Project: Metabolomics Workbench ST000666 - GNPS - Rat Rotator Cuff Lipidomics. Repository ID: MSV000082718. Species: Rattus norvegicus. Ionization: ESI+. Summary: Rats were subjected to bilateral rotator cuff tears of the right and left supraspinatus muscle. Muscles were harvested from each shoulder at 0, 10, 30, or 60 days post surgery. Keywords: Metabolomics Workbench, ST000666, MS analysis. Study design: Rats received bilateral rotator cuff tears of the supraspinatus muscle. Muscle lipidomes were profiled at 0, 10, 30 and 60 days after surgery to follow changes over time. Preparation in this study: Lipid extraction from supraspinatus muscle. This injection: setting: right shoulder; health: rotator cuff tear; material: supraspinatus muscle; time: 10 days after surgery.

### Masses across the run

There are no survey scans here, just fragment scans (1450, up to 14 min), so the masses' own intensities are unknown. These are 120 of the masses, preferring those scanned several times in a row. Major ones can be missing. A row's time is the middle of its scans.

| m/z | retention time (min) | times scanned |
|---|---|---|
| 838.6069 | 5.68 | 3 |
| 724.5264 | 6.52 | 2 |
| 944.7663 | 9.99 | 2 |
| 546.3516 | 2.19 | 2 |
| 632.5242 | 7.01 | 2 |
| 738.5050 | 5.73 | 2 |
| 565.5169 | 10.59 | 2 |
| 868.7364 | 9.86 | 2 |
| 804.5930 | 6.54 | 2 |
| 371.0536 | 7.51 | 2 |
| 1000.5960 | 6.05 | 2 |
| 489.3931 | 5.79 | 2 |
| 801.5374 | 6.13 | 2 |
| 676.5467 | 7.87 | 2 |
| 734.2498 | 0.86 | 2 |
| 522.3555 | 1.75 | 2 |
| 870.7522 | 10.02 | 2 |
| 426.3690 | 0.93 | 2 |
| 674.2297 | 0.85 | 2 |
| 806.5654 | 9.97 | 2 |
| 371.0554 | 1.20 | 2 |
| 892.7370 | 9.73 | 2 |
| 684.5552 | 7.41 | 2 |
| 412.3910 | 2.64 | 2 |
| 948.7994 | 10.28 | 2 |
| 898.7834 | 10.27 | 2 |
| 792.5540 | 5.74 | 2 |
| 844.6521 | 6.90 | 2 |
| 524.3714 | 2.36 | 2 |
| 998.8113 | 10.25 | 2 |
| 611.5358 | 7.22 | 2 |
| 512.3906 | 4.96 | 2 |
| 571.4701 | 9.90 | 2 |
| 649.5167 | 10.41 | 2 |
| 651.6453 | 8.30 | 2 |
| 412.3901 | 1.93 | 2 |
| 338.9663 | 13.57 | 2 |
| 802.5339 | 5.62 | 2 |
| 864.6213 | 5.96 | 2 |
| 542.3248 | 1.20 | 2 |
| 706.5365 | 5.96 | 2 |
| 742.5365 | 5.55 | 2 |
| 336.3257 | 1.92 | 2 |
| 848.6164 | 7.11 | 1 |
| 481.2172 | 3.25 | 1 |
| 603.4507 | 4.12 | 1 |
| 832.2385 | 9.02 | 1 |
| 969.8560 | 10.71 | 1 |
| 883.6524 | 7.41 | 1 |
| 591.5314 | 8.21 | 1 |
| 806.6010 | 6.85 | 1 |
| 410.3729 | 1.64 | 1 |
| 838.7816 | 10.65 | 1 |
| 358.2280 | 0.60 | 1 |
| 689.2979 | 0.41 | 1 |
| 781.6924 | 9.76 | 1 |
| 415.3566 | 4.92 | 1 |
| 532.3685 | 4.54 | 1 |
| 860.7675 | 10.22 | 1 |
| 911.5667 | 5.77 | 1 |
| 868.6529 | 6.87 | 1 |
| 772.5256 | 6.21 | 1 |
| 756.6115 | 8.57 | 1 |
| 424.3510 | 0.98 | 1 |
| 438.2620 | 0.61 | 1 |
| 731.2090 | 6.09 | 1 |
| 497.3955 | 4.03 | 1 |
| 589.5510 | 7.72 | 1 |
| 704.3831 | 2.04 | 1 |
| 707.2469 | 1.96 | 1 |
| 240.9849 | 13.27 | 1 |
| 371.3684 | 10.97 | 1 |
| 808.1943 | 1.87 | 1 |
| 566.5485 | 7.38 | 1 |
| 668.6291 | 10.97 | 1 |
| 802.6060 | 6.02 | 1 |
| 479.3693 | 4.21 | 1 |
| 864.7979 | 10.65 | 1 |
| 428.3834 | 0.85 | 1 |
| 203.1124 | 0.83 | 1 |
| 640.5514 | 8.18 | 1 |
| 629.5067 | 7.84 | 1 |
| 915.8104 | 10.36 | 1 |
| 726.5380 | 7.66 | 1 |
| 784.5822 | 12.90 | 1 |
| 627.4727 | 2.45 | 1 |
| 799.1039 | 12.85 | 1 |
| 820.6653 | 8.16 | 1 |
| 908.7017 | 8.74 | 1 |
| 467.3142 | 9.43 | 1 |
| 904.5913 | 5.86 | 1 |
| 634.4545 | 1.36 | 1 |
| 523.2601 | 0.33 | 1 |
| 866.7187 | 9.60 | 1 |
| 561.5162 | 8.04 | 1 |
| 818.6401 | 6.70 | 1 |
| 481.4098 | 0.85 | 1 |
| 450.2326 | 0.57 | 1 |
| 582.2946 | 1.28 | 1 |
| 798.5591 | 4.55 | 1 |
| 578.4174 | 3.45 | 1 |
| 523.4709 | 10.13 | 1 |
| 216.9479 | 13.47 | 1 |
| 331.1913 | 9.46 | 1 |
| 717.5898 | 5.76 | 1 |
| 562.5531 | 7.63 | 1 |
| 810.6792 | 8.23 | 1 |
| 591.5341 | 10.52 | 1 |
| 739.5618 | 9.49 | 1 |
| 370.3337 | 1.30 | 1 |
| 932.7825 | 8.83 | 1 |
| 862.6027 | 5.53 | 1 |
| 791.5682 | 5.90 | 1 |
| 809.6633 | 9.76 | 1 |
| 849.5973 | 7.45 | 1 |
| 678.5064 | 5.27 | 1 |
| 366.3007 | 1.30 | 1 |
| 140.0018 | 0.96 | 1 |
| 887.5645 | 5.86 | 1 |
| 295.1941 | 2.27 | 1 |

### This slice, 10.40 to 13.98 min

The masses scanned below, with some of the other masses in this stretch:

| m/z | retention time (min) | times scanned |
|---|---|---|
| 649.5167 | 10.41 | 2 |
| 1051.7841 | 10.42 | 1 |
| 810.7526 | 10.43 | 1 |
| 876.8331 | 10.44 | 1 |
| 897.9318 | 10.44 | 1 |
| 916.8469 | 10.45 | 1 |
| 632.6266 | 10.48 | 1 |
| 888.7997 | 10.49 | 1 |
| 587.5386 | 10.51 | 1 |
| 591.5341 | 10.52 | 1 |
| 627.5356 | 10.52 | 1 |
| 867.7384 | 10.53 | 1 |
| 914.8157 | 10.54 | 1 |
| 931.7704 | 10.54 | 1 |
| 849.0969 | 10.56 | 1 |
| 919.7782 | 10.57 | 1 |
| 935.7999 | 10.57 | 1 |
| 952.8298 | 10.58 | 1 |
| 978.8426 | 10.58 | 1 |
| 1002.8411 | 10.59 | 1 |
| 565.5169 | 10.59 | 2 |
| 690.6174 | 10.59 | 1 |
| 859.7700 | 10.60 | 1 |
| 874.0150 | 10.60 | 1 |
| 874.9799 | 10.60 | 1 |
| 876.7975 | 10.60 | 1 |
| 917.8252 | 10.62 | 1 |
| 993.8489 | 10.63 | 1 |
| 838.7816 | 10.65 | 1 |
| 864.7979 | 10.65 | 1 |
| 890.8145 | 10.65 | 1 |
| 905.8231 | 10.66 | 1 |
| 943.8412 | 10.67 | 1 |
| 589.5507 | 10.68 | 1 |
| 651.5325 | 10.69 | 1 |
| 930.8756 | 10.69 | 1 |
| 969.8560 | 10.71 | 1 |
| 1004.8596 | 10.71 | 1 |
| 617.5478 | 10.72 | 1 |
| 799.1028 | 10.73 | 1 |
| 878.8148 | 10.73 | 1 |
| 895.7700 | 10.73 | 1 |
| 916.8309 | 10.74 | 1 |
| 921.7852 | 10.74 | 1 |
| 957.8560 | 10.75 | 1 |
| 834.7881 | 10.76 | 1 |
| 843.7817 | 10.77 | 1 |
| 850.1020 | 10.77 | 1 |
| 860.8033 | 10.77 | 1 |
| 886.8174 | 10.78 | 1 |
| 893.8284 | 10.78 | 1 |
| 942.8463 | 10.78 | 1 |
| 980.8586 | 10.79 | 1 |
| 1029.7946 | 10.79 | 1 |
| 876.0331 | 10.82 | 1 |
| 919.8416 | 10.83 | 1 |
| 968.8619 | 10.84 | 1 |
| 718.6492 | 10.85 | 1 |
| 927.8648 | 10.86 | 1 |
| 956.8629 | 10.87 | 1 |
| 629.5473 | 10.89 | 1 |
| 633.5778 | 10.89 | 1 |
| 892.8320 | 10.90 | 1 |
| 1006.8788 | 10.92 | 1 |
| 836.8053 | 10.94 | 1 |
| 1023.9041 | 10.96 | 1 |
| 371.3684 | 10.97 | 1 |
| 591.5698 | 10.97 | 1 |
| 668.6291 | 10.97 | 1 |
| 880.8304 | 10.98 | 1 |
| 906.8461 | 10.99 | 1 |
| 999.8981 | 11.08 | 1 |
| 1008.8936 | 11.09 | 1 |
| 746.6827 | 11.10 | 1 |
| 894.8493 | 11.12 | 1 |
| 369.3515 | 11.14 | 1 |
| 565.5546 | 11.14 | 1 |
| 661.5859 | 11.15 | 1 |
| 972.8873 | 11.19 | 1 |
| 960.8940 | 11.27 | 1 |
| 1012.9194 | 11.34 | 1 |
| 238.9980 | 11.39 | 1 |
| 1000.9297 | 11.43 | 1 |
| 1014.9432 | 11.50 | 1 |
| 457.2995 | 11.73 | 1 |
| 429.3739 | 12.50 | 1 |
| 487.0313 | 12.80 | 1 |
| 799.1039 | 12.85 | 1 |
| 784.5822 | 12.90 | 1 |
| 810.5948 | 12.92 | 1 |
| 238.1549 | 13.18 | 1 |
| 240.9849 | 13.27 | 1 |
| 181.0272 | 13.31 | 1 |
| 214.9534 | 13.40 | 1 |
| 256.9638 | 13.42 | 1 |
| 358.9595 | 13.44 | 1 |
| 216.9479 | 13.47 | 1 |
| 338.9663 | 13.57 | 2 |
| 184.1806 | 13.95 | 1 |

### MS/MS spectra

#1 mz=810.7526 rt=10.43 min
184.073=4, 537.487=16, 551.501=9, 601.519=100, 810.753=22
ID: Composition C50H100NO6+; not identified further. Much of the strong signal is not assigned to this ion.

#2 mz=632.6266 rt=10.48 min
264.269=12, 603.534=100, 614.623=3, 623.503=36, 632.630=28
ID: Likely inorganic or metal-containing ion. Confidence 0.65.

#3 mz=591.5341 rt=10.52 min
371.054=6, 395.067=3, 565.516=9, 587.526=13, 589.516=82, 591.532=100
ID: Ranked ion formulas (unconfirmed): C38H71O4+ 0.62. The first would be C38H70O4 as [M+H]+. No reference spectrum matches.

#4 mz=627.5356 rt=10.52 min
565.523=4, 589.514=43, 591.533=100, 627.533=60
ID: Likely inorganic or metal-containing ion. Confidence 0.80.

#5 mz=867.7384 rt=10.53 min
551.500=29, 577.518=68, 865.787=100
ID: Ion formula probably C56H99O6+.

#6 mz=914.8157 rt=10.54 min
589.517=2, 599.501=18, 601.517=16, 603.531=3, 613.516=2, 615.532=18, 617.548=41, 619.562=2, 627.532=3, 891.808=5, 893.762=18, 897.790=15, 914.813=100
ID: [M+NH4]+ of TG 55:4, C58H104O6 (rule-based lipid annotation).
Peak formulas, by exact mass:
589.517 = C38H69O4+
599.501 = C39H67O4+
601.517 = C39H69O4+
615.532 = C40H71O4+
617.548 = C40H73O4+
627.532 = C41H71O4+
897.790 = C58H105O6+ (NH3 lost)
914.813 = C58H108NO6+ (precursor)

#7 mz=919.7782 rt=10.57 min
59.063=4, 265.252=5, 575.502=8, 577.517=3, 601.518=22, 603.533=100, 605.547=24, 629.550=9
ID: Appears at about the same time as scan 6, and together they fit one molecule, C58H104O6, as [M+NH4]+ there and [M+Na]+ here. Without that clue: Ion formula probably C60H103O6+.
Peak formulas, by exact mass:
265.252 = C18H33O+
575.502 = C37H67O4+
601.518 = C39H69O4+
603.533 = C39H71O4+
605.547 = C39H73O4+
629.550 = C41H73O4+

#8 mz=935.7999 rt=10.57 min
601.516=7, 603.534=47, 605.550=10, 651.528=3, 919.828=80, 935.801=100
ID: Ion formula probably C61H107O6+. A better scan would help confirm this.

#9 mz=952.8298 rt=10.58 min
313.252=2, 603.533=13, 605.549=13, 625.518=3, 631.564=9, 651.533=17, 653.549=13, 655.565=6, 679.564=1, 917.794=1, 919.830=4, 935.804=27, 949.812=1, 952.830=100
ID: Lipid: TG 58:6 (C61H106O6, [M+NH4]+).
Peak formulas, by exact mass:
313.252 = C22H33O+
603.533 = C39H71O4+
605.549 = C39H73O4+
625.518 = C41H69O4+
631.564 = C41H75O4+
651.533 = C43H71O4+
653.549 = C43H73O4+
655.565 = C43H75O4+
679.564 = C45H75O4+
917.794 = C61H105O5+ (H2O + NH3 lost)
935.804 = C61H107O6+ (NH3 lost)
952.830 = C61H110NO6+ (precursor)

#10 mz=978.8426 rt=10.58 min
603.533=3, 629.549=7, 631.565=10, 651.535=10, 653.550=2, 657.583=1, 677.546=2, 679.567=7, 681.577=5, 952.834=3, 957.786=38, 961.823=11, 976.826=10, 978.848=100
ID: triacylglycerol; TG 60:7; C63H108O6; [M+NH4]+. Only the total of carbons and double bonds is known.
Peak formulas, by exact mass:
603.533 = C39H71O4+
629.549 = C41H73O4+
631.565 = C41H75O4+
651.535 = C43H71O4+
653.550 = C43H73O4+
679.567 = C45H75O4+
952.834 = C61H110NO6+ (C2H2 lost)
961.823 = C63H109O6+ (NH3 lost)
978.848 = C63H112NO6+ (precursor)

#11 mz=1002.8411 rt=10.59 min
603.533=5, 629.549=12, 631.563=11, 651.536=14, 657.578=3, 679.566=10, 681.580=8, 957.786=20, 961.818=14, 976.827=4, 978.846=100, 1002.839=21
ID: Ion formula probably C63H113NNaO6+. This ion alone may not settle the call.

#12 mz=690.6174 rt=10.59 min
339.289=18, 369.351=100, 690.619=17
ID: Level 3: CE 20:4 | C47H76O2 | [M+NH4]+.
Peak formulas, by exact mass:
369.351 = C27H45+
690.619 = C47H80NO2+ (precursor)

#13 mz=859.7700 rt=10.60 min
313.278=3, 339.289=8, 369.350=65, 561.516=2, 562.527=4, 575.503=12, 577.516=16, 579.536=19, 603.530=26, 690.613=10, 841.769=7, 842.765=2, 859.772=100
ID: C55H103O6+; most likely C55H102O6 as [M+H]+. No structure assigned. Confidence 0.77.
Peak formulas, by exact mass:
339.289 = C21H39O3+
369.350 = C27H45+
575.503 = C37H67O4+
577.516 = C37H69O4+
579.536 = C37H71O4+
690.613 = C44H82O5+•
841.769 = C55H101O5+ (H2O lost)
859.772 = C55H103O6+ (precursor)

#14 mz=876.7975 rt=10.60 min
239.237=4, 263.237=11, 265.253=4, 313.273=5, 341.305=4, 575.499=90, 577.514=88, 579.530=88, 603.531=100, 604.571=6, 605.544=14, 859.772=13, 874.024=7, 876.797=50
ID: Elutes with scan 13, and the two masses fit one molecule, C55H102O6, as [M+H]+ there and [M+NH4]+ here. Level 3: TG 52:2 | C55H102O6 | [M+NH4]+.
Peak formulas, by exact mass:
239.237 = C16H31O+
263.237 = C18H31O+
313.273 = C19H37O3+
859.772 = C55H103O6+ (NH3 lost)
876.797 = C55H106NO6+ (precursor)

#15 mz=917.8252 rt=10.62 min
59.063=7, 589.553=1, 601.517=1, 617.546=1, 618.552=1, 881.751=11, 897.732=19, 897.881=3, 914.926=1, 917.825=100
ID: Ion formula probably C57H109N2O6+. This ion alone may not settle the call.

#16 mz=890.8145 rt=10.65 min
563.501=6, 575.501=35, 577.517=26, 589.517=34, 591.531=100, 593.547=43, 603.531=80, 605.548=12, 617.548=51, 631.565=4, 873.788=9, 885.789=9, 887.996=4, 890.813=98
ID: Level 3: TG 53:2 | C56H104O6 | [M+NH4]+.
Peak formulas, by exact mass:
563.501 = C36H67O4+
575.501 = C37H67O4+
577.517 = C37H69O4+
589.517 = C38H69O4+
605.548 = C39H73O4+
617.548 = C40H73O4+
631.565 = C41H75O4+
873.788 = C56H105O6+ (NH3 lost)
890.813 = C56H108NO6+ (precursor)

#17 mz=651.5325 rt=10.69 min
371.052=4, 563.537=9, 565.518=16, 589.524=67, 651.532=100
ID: Likely inorganic or metal-containing ion. Confidence 0.65.

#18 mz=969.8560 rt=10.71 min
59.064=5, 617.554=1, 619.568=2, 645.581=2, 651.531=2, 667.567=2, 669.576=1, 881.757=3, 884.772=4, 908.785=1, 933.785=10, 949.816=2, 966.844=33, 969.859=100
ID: Ion formula probably C61H113N2O6+. This ion alone may not settle the call.

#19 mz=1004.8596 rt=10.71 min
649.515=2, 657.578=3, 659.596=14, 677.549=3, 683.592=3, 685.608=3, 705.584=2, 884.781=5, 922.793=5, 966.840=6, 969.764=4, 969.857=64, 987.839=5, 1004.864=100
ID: Composition C65H114NO6+; not identified further. Confidence 0.91.
Peak formulas, by exact mass:
659.596 = C43H79O4+
677.549 = C45H73O4+
884.781 = C60H102NO3+ (C5H12O3 lost)
969.857 = C65H111NO4+•
987.839 = C65H111O6+ (NH3 lost)
1004.864 = C65H114NO6+ (precursor)

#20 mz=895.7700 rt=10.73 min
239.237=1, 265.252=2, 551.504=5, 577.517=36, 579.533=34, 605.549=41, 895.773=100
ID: Appears at about the same time as scan 16, and the two masses fit one molecule, C56H104O6, as [M+NH4]+ there and [M+Na]+ here. So this ion is probably C56H104NaO6+.

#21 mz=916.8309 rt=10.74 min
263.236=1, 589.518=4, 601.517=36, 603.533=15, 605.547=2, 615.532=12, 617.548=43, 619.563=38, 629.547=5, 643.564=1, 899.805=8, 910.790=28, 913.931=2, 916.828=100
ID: Lipid: TG 55:3 (C58H106O6, [M+NH4]+).
Peak formulas, by exact mass:
589.518 = C38H69O4+
601.517 = C39H69O4+
603.533 = C39H71O4+
615.532 = C40H71O4+
617.548 = C40H73O4+
619.563 = C40H75O4+
899.805 = C58H107O6+ (NH3 lost)
916.828 = C58H110NO6+ (precursor)

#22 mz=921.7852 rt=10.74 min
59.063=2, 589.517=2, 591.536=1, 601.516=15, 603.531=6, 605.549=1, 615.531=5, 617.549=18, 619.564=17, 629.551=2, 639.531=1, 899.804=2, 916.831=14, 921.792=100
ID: Comes out with scan 21, and the two masses fit one molecule, C58H106O6, as [M+NH4]+ there and [M+Na]+ here. So this ion is probably C58H106NaO6+.
Peak formulas, by exact mass:
603.531 = C37H72NaO4+
615.531 = C38H72NaO4+
921.792 = C58H106NaO6+ (precursor)

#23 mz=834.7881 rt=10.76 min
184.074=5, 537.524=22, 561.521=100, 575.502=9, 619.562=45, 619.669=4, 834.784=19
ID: Composition C53H104NO5+; not identified further. A better scan would help confirm this.

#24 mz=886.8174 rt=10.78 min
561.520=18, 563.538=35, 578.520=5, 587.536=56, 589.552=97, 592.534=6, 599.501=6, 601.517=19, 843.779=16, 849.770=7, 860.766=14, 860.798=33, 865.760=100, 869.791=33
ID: Composition C57H108NO5+; not identified further.

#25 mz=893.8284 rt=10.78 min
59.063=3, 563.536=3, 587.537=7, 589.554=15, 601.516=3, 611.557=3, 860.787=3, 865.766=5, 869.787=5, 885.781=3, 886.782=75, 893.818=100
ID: Ion formula probably C56H110NO6+. The selected precursor is its M+1 isotope peak.

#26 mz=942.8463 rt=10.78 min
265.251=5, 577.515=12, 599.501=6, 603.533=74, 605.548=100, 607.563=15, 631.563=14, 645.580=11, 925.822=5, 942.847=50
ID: Ion formula probably C60H112NO6+.
Peak formulas, by exact mass:
265.251 = C18H33O+
599.501 = C39H67O4+
603.533 = C39H71O4+
605.548 = C39H73O4+
607.563 = C39H75O4+
631.563 = C41H75O4+
645.580 = C42H77O4+
925.822 = C60H109O6+ (NH3 lost)
942.847 = C60H112NO6+ (precursor)

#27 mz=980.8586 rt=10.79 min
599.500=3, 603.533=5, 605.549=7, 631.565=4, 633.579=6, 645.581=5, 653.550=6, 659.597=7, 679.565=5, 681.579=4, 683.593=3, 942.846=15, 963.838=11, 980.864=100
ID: Composition C63H114NO6+; not identified further. Confidence 0.99.
Peak formulas, by exact mass:
599.500 = C39H67O4+
603.533 = C39H71O4+
605.549 = C39H73O4+
631.565 = C41H75O4+
633.579 = C41H77O4+
645.581 = C42H77O4+
653.550 = C43H73O4+
659.597 = C43H79O4+
679.565 = C45H75O4+
681.579 = C45H77O4+
942.846 = C60H112NO6+ (C3H2 lost)
963.838 = C63H111O6+ (NH3 lost)
980.864 = C63H114NO6+ (precursor)

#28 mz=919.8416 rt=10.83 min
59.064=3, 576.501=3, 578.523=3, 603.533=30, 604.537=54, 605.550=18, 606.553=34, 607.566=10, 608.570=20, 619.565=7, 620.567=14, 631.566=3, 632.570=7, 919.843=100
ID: Ion formula probably C57H111N2O6+. This ion alone may not settle the call. Confidence 0.74.
Peak formulas, by exact mass:
576.501 = C36H66NO4+
607.566 = C39H75O4+
919.843 = C57H111N2O6+ (precursor)

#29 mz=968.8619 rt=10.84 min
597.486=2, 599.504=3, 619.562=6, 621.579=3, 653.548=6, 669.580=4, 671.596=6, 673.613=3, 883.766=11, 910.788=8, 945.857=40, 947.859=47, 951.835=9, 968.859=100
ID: Composition C62H114NO6+; not identified further.

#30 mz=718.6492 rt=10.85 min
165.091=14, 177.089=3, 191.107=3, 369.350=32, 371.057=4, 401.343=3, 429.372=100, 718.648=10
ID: Likely the lipid CE 22:4 (C49H80O2, [M+NH4]+). Confidence 0.76.
Peak formulas, by exact mass:
165.091 = C10H13O2+
369.350 = C27H45+
429.372 = C29H49O2+
718.648 = C49H84NO2+ (precursor)

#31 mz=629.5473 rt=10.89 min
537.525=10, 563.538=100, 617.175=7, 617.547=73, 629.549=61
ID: Likely inorganic or metal-containing ion. Confidence 0.65.

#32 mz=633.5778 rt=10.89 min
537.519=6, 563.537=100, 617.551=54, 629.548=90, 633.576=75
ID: Likely inorganic or metal-containing ion. Confidence 0.65.

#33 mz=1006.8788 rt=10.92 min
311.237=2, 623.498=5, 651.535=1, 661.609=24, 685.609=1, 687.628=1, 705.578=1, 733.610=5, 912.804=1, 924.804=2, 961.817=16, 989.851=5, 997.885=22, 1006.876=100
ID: Level 3: TG 62:7 | C65H112O6 | [M+NH4]+.
Peak formulas, by exact mass:
311.237 = C22H31O+
651.535 = C43H71O4+
687.628 = C45H83O4+
705.578 = C47H77O4+
733.610 = C49H81O4+
912.804 = C58H106NO6+ (C7H10 lost)
924.804 = C59H106NO6+ (C6H10 lost)
989.851 = C65H113O6+ (NH3 lost)
1006.876 = C65H116NO6+ (precursor)

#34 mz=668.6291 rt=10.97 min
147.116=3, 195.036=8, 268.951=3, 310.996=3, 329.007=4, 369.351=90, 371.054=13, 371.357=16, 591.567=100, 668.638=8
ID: Fragments are those of a cholesteryl ester. Mass fits CE 18:1, C45H78O2, as [M+NH4]+.
Peak formulas, by exact mass:
369.351 = C27H45+
668.638 = C45H82NO2+ (precursor)

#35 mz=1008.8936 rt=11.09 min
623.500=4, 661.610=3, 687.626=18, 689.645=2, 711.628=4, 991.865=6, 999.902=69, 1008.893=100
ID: Level 3: TG 62:6 | C65H114O6 | [M+NH4]+.
Peak formulas, by exact mass:
661.610 = C43H81O4+
687.626 = C45H83O4+
711.628 = C47H83O4+
991.865 = C65H115O6+ (NH3 lost)
1008.893 = C65H118NO6+ (precursor)

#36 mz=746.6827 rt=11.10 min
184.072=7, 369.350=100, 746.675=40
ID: Lipid: CE 24:4 (C51H84O2, [M+NH4]+).
Peak formulas, by exact mass:
369.350 = C27H45+
746.675 = C51H88NO2+ (precursor)

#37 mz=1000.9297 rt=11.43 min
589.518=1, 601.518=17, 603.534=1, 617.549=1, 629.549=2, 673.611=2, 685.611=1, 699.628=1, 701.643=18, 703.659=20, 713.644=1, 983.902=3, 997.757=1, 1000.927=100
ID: Level 3: TG 61:3 | C64H118O6 | [M+NH4]+.
Peak formulas, by exact mass:
589.518 = C38H69O4+
601.518 = C39H69O4+
603.534 = C39H71O4+
617.549 = C40H73O4+
629.549 = C41H73O4+
673.611 = C44H81O4+
699.628 = C46H83O4+
701.643 = C46H85O4+
703.659 = C46H87O4+
713.644 = C47H85O4+
983.902 = C64H119O6+ (NH3 lost)
1000.927 = C64H122NO6+ (precursor)

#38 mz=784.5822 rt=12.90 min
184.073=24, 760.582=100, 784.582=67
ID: Ion formula probably C44H83NO8P+.

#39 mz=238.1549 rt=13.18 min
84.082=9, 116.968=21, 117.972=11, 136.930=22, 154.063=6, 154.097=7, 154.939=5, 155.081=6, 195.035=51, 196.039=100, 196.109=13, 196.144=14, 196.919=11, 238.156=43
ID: Ion formula probably C12H20N3O2+. This ion alone may not settle the call. Much of the strong signal is not assigned to this ion.

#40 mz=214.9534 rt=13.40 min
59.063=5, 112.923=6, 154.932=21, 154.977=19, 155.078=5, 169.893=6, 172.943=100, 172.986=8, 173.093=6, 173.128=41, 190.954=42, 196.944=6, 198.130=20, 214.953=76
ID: Likely inorganic or metal-containing ion. Confidence 0.80.

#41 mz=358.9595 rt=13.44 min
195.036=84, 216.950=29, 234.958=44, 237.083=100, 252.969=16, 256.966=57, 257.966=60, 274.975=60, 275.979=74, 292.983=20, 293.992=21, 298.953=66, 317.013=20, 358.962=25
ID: Likely inorganic or metal-containing ion. Confidence 0.65.

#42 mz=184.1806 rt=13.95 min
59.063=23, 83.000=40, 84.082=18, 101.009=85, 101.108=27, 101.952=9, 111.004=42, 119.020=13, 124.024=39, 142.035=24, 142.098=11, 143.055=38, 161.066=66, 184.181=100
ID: Ion formula probably C10H22N3+. This spectrum alone may not be enough to confirm it. Much of the strong signal is not assigned to this ion.

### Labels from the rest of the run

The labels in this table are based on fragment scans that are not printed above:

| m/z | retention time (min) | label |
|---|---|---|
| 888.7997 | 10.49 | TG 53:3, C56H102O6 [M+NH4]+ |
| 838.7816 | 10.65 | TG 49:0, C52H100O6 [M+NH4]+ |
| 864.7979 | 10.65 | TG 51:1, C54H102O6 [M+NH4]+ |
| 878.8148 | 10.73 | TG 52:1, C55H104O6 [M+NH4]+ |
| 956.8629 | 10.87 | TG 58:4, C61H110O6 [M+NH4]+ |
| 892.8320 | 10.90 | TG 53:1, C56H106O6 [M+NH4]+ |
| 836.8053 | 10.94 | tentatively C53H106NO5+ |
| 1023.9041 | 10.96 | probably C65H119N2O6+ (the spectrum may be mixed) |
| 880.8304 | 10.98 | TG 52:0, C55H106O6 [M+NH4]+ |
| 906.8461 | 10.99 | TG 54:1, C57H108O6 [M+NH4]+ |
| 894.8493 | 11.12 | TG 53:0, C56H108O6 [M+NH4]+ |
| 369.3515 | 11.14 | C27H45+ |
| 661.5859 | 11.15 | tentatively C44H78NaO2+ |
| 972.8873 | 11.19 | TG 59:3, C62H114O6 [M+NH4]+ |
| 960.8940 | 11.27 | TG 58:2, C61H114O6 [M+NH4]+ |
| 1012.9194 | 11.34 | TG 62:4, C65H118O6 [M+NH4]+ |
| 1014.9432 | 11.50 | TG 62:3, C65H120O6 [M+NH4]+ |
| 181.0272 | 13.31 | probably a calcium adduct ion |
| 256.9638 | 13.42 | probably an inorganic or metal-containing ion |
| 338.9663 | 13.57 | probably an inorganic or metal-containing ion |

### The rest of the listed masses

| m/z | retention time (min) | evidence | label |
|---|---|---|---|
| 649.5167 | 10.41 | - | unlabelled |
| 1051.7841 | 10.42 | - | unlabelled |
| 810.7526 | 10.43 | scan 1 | probably C50H100NO6+ (the spectrum may be mixed) |
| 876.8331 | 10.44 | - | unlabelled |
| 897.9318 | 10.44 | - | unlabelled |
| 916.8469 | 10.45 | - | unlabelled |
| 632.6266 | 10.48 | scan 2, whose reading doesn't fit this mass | unlabelled |
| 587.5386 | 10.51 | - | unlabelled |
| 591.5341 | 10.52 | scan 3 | unlabelled |
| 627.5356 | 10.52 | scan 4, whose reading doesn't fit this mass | unlabelled |
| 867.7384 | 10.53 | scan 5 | tentatively C56H99O6+ |
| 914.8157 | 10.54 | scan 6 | TG 55:4, C58H104O6 [M+NH4]+ |
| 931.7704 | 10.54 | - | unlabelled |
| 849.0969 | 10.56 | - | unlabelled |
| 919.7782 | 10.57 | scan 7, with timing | tentatively C60H103O6+, though it may just be [M+Na]+ of the molecule that gives 914.8157 (TG 55:4) |
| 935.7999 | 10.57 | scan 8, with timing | probably [M+H]+ of the molecule that gives 952.8298 (TG 58:6) |
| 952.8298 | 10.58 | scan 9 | TG 58:6, C61H106O6 [M+NH4]+ |
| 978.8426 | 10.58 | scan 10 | TG 60:7, C63H108O6 [M+NH4]+ |
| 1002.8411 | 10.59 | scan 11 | tentatively C63H113NNaO6+ |
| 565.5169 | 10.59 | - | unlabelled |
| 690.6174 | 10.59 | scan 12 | CE 20:4, C47H76O2 [M+NH4]+ |
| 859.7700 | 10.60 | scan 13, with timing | probably [M+H]+ of the molecule that gives 876.7975 (TG 52:2) |
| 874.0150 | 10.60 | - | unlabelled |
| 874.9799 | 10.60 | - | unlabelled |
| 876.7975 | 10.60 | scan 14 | TG 52:2, C55H102O6 [M+NH4]+ |
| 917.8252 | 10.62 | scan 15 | tentatively C57H109N2O6+ |
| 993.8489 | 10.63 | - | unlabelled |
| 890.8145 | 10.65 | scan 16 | TG 53:2, C56H104O6 [M+NH4]+ |
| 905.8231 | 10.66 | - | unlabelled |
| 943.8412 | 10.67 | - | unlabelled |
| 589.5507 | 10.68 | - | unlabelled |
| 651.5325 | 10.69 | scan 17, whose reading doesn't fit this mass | unlabelled |
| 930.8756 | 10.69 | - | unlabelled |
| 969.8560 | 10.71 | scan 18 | tentatively C61H113N2O6+ |
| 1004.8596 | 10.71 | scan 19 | C65H114NO6+ |
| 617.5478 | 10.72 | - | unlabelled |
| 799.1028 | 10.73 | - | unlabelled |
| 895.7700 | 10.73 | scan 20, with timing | probably [M+Na]+ of the molecule that gives 890.8145 (TG 53:2) |
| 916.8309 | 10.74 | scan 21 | TG 55:3, C58H106O6 [M+NH4]+ |
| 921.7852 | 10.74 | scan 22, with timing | probably [M+Na]+ of the molecule that gives 916.8309 (TG 55:3) |
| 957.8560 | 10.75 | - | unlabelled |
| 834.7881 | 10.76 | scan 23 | probably C53H104NO5+ |
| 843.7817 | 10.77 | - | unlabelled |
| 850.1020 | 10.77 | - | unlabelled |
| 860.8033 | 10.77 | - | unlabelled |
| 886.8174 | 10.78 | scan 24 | probably C57H108NO5+ |
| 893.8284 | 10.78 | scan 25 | perhaps an isotope peak of C56H110NO6+ |
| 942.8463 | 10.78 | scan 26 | tentatively C60H112NO6+ |
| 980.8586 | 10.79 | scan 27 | C63H114NO6+ |
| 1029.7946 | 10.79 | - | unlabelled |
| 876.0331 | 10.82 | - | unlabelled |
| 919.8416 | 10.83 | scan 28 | tentatively C57H111N2O6+ |
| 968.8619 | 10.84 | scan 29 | probably C62H114NO6+ |
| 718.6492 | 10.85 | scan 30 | likely CE 22:4, C49H80O2 [M+NH4]+ |
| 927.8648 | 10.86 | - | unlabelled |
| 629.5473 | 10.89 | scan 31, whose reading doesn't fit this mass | unlabelled |
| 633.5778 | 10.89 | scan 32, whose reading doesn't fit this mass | unlabelled |
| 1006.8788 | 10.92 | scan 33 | TG 62:7, C65H112O6 [M+NH4]+ |
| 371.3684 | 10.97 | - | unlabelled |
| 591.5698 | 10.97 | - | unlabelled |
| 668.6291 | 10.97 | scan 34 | CE 18:1, C45H78O2 [M+NH4]+ |
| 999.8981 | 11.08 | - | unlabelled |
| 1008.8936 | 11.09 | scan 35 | TG 62:6, C65H114O6 [M+NH4]+ |
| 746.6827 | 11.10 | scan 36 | CE 24:4, C51H84O2 [M+NH4]+ |
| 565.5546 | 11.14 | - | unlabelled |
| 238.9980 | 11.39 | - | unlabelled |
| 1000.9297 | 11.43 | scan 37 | TG 61:3, C64H118O6 [M+NH4]+ |
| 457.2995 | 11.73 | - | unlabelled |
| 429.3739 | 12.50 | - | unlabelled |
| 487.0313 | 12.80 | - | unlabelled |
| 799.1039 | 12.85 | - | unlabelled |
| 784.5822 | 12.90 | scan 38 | tentatively C44H83NO8P+ |
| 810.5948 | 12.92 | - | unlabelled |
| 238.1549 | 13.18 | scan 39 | tentatively C12H20N3O2+ (the spectrum may be mixed) |
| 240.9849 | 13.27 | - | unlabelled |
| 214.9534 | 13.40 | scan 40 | probably an inorganic or metal-containing ion |
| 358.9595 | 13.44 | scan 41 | probably an inorganic or metal-containing ion |
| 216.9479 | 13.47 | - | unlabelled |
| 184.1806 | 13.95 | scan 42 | tentatively C10H22N3+ (the spectrum may be mixed) |

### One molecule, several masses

- At 10.58 min, 2 masses probably come from one molecule, TG 58:6 (C61H106O6): 952.8298 [M+NH4]+ and 935.7999 [M+H]+.
- At 10.60 min, 2 masses probably come from one molecule, TG 52:2 (C55H102O6): 876.7975 [M+NH4]+ and 859.7700 [M+H]+.
- At 10.65 min, 2 masses probably come from one molecule, TG 53:2 (C56H104O6): 890.8145 [M+NH4]+ and 895.7700 [M+Na]+.
- At 10.74 min, 2 masses probably come from one molecule, TG 55:3 (C58H106O6): 916.8309 [M+NH4]+ and 921.7852 [M+Na]+.